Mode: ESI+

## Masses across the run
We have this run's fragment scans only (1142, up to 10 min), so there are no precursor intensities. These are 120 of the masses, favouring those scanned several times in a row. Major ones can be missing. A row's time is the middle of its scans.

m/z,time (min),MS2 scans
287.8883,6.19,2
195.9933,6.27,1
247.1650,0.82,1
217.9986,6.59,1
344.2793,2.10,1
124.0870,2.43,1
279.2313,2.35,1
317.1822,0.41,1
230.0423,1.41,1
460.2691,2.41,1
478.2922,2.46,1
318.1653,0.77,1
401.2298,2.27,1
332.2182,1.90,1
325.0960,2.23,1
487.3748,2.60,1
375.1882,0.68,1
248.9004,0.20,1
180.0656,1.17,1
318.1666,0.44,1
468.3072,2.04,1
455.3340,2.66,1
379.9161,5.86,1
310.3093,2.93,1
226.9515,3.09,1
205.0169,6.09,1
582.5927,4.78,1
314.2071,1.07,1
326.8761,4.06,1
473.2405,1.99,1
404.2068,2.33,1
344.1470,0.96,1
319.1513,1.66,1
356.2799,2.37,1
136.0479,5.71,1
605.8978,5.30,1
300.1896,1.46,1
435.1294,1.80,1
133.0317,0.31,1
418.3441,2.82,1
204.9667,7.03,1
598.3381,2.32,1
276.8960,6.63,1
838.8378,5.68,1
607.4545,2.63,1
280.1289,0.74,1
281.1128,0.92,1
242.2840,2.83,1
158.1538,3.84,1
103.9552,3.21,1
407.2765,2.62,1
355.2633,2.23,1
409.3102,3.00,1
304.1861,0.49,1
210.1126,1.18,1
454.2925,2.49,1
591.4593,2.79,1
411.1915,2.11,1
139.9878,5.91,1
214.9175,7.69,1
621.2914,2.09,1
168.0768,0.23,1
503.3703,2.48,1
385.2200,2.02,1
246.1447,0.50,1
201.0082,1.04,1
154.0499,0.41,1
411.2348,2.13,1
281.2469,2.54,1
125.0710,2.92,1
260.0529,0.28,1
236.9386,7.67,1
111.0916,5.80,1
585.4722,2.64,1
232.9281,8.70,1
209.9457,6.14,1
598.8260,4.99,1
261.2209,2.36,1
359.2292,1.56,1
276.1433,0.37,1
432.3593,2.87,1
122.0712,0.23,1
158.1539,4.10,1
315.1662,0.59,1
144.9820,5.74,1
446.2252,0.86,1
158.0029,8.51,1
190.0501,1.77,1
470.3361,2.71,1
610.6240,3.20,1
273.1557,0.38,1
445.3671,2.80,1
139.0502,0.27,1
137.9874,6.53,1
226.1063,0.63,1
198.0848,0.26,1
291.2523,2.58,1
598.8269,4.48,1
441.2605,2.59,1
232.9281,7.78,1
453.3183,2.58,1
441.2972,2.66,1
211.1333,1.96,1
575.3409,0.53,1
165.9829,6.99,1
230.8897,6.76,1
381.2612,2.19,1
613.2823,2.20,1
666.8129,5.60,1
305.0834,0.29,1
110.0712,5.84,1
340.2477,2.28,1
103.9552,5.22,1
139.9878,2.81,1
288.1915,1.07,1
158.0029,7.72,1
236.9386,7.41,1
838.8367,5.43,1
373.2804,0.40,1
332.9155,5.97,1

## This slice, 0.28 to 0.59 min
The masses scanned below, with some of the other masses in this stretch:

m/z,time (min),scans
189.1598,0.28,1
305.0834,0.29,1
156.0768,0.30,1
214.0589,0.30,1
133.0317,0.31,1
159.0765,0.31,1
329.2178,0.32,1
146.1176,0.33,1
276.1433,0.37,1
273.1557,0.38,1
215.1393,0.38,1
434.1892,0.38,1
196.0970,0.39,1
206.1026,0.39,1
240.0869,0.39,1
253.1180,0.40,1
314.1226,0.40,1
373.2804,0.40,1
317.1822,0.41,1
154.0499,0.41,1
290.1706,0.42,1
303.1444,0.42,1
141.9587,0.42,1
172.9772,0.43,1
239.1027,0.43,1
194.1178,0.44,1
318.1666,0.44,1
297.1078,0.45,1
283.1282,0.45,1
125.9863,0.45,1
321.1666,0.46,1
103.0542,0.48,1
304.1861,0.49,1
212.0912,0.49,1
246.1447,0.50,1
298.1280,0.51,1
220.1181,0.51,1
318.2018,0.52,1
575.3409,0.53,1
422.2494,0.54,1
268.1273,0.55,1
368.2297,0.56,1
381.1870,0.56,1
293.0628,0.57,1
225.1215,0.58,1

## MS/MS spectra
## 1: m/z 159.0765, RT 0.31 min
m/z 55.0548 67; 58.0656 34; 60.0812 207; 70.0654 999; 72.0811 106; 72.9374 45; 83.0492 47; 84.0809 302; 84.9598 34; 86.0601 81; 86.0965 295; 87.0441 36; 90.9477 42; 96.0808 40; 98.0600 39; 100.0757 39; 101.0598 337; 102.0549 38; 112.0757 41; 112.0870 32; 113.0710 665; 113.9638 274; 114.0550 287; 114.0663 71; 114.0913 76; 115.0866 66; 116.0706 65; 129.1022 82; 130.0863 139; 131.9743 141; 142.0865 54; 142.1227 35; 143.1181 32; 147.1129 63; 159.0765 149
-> Neutral losses: CH3NO to 114.0550, CH2O2 to 113.0710. Ion C6H11N2O3+, likely [M+H]+ of C6H10N2O3; structure open.

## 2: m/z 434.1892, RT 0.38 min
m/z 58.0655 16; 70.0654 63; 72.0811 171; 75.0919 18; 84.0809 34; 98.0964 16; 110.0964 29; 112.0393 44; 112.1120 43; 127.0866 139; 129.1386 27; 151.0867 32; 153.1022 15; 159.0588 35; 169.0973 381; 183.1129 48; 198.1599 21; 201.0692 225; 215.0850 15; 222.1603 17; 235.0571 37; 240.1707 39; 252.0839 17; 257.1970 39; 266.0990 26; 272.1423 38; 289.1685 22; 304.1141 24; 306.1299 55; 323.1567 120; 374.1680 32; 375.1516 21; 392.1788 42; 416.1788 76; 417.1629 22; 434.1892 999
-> Neutral losses: H2O to 416.1788, C2H2O to 392.1788. Ion C17H32N5O4S2+, likely [M+H]+ of C17H31N5O4S2; structure open. Class: Carboxylic acids and derivatives.

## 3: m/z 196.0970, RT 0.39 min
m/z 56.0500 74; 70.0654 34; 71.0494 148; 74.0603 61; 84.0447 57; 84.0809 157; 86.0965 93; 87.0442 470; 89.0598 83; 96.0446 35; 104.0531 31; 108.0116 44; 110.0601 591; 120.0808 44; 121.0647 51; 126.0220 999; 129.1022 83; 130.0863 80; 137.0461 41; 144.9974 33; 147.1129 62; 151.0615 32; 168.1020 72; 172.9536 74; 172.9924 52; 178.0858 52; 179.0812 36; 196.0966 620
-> Ion C10H14NO3+, likely [M+H]+ of C10H13NO3; structure open.

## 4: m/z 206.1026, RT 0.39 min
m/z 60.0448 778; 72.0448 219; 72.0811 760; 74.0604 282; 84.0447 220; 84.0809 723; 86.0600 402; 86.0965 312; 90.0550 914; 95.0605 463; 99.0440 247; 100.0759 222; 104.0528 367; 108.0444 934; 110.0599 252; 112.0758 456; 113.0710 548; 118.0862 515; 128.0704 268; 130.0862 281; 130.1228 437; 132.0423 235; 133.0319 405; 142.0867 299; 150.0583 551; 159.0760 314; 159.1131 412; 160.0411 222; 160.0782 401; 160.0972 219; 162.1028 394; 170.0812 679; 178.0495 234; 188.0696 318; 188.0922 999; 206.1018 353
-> Neutral losses: H2O to 188.0922, 2 H2O to 170.0812, CH2O2 + H2O to 142.0867, C6H10O4 to 60.0448. Ion formula probably C8H16NO5+.
Structure candidates for C8H15NO5 [M+H]+, most likely first: 25% 2-(Acetylamino)-2,6-Dideoxy-Alpha-Galactopyranose, CC(=O)NC1C(O)OC(C)C(O)C1O; 75% other

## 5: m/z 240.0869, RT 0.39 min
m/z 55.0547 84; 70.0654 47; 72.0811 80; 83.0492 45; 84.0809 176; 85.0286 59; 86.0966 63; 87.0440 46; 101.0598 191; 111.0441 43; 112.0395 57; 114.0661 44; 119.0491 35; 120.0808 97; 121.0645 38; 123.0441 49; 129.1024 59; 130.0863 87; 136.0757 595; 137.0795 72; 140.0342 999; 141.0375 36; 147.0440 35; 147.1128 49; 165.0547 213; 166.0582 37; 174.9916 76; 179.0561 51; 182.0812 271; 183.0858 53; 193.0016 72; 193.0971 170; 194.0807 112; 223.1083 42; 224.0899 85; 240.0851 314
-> Neutral losses: CH2O2 to 194.0807, C2H5NO2 to 165.0547. Ion C11H14NO5+, likely [M+H]+ of C11H13NO5; structure open. A better scan would help confirm this.

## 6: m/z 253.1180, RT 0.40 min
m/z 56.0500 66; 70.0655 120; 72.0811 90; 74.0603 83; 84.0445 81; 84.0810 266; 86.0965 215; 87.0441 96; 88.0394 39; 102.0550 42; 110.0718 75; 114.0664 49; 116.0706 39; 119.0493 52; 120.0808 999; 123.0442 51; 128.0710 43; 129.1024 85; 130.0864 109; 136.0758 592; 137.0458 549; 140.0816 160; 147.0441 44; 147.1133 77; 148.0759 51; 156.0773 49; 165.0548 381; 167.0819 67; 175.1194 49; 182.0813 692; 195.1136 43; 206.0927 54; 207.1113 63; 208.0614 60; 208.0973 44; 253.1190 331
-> [M+H]+ of C12H16N2O4; a weak lead is H-Phe-Ser-OH, NC(Cc1ccccc1)C(=O)NC(CO)C(=O)O or something close to it. Class: Carboxylic acids and derivatives.
Structure candidates for C12H16N2O4 [M+H]+, most likely first: 40% H-Phe-Ser-OH, NC(Cc1ccccc1)C(=O)NC(CO)C(=O)O; 7% CC(N)C(=O)NC(Cc1ccc(O)cc1)C(=O)O; 53% other

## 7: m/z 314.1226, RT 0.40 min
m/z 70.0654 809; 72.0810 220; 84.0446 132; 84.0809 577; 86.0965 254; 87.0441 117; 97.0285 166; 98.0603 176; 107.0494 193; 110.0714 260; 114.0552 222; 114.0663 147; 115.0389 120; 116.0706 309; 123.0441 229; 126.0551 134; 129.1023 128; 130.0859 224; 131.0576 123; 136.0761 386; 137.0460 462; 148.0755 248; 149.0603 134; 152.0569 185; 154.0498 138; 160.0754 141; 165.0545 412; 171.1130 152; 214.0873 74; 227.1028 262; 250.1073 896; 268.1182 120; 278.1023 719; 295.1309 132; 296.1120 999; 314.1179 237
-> Neutral losses: H2O to 296.1120, 2 H2O to 278.1023, CH2O2 to 268.1182, CH2O2 + H2O to 250.1073. Ion formula probably C12H21NNaO7+. This ion alone may not settle the call.

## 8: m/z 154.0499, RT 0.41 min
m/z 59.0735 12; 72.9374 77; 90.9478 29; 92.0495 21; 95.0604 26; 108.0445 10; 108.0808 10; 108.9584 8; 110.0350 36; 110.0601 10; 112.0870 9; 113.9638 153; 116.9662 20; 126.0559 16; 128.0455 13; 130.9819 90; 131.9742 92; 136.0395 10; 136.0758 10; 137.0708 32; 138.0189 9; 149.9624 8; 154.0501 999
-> Likely inorganic or metal-containing ion.

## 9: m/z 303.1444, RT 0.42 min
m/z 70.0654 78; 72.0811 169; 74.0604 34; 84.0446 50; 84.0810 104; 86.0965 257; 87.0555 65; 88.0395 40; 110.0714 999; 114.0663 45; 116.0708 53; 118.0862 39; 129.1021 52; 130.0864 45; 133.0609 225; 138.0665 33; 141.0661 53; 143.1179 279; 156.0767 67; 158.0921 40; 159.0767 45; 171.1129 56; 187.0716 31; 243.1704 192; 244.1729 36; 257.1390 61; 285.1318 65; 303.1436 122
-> [M+H]+ of C15H18N4O3; a weak lead is Histidinyl-Phenylalanine, NC(Cc1cnc[nH]1)C(=O)NC(Cc1ccccc1)C(=O)O or something close to it.
Structure candidates for C15H18N4O3 [M+H]+, most likely first: 14% Histidinyl-Phenylalanine, NC(Cc1cnc[nH]1)C(=O)NC(Cc1ccccc1)C(=O)O; 6% Phe-his, NC(Cc1ccccc1)C(=O)NC(Cc1cnc[nH]1)C(=O)O; 80% other

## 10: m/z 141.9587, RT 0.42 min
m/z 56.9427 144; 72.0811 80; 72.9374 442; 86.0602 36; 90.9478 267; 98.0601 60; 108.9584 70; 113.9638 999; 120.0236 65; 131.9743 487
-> Likely inorganic or metal-containing ion.

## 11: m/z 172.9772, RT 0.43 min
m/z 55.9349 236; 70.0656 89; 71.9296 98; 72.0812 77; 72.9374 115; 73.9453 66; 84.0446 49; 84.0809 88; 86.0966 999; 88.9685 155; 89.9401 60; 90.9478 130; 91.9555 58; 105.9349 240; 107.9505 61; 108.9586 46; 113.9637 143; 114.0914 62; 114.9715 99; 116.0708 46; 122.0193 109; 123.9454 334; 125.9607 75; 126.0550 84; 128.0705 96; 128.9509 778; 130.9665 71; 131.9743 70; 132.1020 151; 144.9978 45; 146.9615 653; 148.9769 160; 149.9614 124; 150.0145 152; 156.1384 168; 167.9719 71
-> Likely inorganic or metal-containing ion.

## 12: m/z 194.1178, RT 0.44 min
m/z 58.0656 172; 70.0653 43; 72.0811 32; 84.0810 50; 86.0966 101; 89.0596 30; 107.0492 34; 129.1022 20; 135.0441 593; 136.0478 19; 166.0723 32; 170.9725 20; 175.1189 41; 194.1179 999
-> Neutral losses: C3H9N to 135.0441. Tentatively (4-carboxyphenyl)methyl-trimethylazanium, C[N+](C)(C)Cc1ccc(C(=O)O)cc1 (C11H16NO2, [M]+).
Structure candidates for C11H16NO2 [M]+, most likely first: 54% (4-carboxyphenyl)methyl-trimethylazanium, C[N+](C)(C)Cc1ccc(C(=O)O)cc1; 6% (3-carboxyphenyl)methyl-trimethylazanium, C[N+](C)(C)Cc1cccc(C(=O)O)c1; 40% other

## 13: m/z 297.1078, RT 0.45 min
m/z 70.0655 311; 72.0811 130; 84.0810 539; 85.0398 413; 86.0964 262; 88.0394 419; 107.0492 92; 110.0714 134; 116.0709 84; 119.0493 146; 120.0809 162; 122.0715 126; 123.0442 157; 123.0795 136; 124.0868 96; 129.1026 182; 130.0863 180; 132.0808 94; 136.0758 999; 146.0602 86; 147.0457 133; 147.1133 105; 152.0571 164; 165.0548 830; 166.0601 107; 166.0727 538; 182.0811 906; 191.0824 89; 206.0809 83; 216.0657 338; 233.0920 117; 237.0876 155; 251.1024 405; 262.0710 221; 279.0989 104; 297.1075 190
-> Neutral losses: H2O + NH3 to 262.0710, CH2O2 to 251.1024, C2H4O2 to 237.0876, CH2O2 + H2O to 233.0920. Likely Aspartyltyrosine, NC(CC(=O)O)C(=O)NC(Cc1ccc(O)cc1)C(=O)O or a close isomer (C13H16N2O6, [M+H]+). Class: Carboxylic acids and derivatives.

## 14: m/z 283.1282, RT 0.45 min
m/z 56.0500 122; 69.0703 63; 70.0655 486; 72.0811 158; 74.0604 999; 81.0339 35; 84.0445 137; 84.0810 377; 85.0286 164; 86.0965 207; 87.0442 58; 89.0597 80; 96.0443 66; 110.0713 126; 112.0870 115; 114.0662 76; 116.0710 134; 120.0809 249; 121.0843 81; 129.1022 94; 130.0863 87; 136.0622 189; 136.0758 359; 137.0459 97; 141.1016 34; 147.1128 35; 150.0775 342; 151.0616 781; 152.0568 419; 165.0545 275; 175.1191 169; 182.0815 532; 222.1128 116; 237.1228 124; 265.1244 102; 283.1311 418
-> Neutral losses: CH2O2 to 237.1228. [M+H]+ of C13H18N2O5; a weak lead is Thr-Tyr, CC(O)C(N)C(=O)NC(Cc1ccc(O)cc1)C(=O)O or something close to it. Class: Carboxylic acids and derivatives. A better scan would help confirm this.

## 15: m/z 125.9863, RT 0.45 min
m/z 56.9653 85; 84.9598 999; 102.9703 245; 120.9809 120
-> Reads as calcium adduct ion (CaC3H4NO2+).

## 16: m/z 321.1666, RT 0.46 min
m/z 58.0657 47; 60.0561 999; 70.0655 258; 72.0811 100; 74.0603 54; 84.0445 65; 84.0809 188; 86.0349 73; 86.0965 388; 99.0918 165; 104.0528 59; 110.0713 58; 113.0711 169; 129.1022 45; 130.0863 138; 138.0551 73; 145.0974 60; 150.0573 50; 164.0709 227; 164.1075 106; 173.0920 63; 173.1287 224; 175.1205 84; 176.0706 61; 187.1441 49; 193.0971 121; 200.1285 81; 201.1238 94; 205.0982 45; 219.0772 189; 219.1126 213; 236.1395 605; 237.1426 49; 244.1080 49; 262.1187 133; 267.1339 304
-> Small ions: 173.1287 C8H17N2O2+, 113.0711 C5H9N2O+, 86.0965 C5H12N+, 84.0809 C5H10N+, 70.0655 C4H8N+. Formula candidates: C14H21N6O3+ 0.27.

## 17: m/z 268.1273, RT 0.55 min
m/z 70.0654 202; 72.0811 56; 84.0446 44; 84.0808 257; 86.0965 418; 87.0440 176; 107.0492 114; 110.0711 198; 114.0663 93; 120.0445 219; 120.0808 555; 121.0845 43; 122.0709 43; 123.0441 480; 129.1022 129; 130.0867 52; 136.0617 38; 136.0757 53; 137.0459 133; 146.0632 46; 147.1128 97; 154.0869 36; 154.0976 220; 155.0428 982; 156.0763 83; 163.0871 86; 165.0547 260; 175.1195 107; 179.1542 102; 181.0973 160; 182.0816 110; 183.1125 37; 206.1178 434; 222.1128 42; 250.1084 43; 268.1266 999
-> Ion C10H19N3NaO4+, likely [M+Na]+ of C10H19N3O4; structure open. Class: Carboxylic acids and derivatives. This ion alone may not settle the call.

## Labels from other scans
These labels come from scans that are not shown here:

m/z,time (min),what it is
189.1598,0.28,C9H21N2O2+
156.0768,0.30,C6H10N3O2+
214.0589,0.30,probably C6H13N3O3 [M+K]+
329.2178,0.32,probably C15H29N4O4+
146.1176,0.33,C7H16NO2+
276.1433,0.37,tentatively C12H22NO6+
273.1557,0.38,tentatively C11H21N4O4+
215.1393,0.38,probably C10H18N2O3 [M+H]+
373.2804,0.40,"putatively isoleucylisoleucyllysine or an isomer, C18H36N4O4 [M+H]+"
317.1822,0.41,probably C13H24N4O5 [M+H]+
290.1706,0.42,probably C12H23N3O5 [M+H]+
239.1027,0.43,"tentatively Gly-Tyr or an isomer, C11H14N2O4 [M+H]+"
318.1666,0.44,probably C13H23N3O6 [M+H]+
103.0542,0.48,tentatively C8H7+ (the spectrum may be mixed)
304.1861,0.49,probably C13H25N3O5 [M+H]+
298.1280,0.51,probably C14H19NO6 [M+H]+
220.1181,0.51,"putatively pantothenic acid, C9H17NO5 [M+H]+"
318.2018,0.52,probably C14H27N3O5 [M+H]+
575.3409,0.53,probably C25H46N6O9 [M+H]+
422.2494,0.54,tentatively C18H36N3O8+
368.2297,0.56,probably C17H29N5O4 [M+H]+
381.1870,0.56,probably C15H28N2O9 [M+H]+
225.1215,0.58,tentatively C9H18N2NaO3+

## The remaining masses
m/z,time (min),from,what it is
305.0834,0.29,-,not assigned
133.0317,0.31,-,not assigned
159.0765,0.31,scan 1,probably C6H10N2O3 [M+H]+
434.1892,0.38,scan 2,probably C17H31N5O4S2 [M+H]+
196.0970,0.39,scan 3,probably C10H13NO3 [M+H]+
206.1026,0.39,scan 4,tentatively C8H16NO5+
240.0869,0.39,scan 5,probably C11H13NO5 [M+H]+
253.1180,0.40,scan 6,"tentatively H-Phe-Ser-OH or an isomer, C12H16N2O4 [M+H]+"
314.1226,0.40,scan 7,tentatively C12H21NNaO7+
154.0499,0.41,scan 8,probably an inorganic or metal-containing ion
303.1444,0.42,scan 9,"tentatively Histidinyl-Phenylalanine or an isomer, C15H18N4O3 [M+H]+"
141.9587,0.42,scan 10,probably an inorganic or metal-containing ion
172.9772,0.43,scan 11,probably an inorganic or metal-containing ion
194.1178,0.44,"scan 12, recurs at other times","tentatively (4-carboxyphenyl)methyl-trimethylazanium, C11H16NO2 [M]+, usually a lab contaminant (perhaps background, or a peak's tail)"
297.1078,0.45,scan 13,"likely Aspartyltyrosine or an isomer, C13H16N2O6 [M+H]+"
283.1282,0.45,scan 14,"tentatively Thr-Tyr or an isomer, C13H18N2O5 [M+H]+"
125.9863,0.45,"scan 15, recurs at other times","probably a calcium adduct ion (perhaps background, or a peak's tail)"
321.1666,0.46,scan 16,not assigned
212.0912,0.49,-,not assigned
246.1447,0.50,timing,probably [M+H]+ of the molecule that gives 268.1273 (C10H19N3O4)
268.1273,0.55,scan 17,probably C10H19N3O4 [M+Na]+
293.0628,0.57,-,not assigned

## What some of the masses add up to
- At 0.55 min, 2 masses probably come from one molecule, C10H19N3O4: 268.1273 [M+Na]+ and 246.1447 [M+H]+.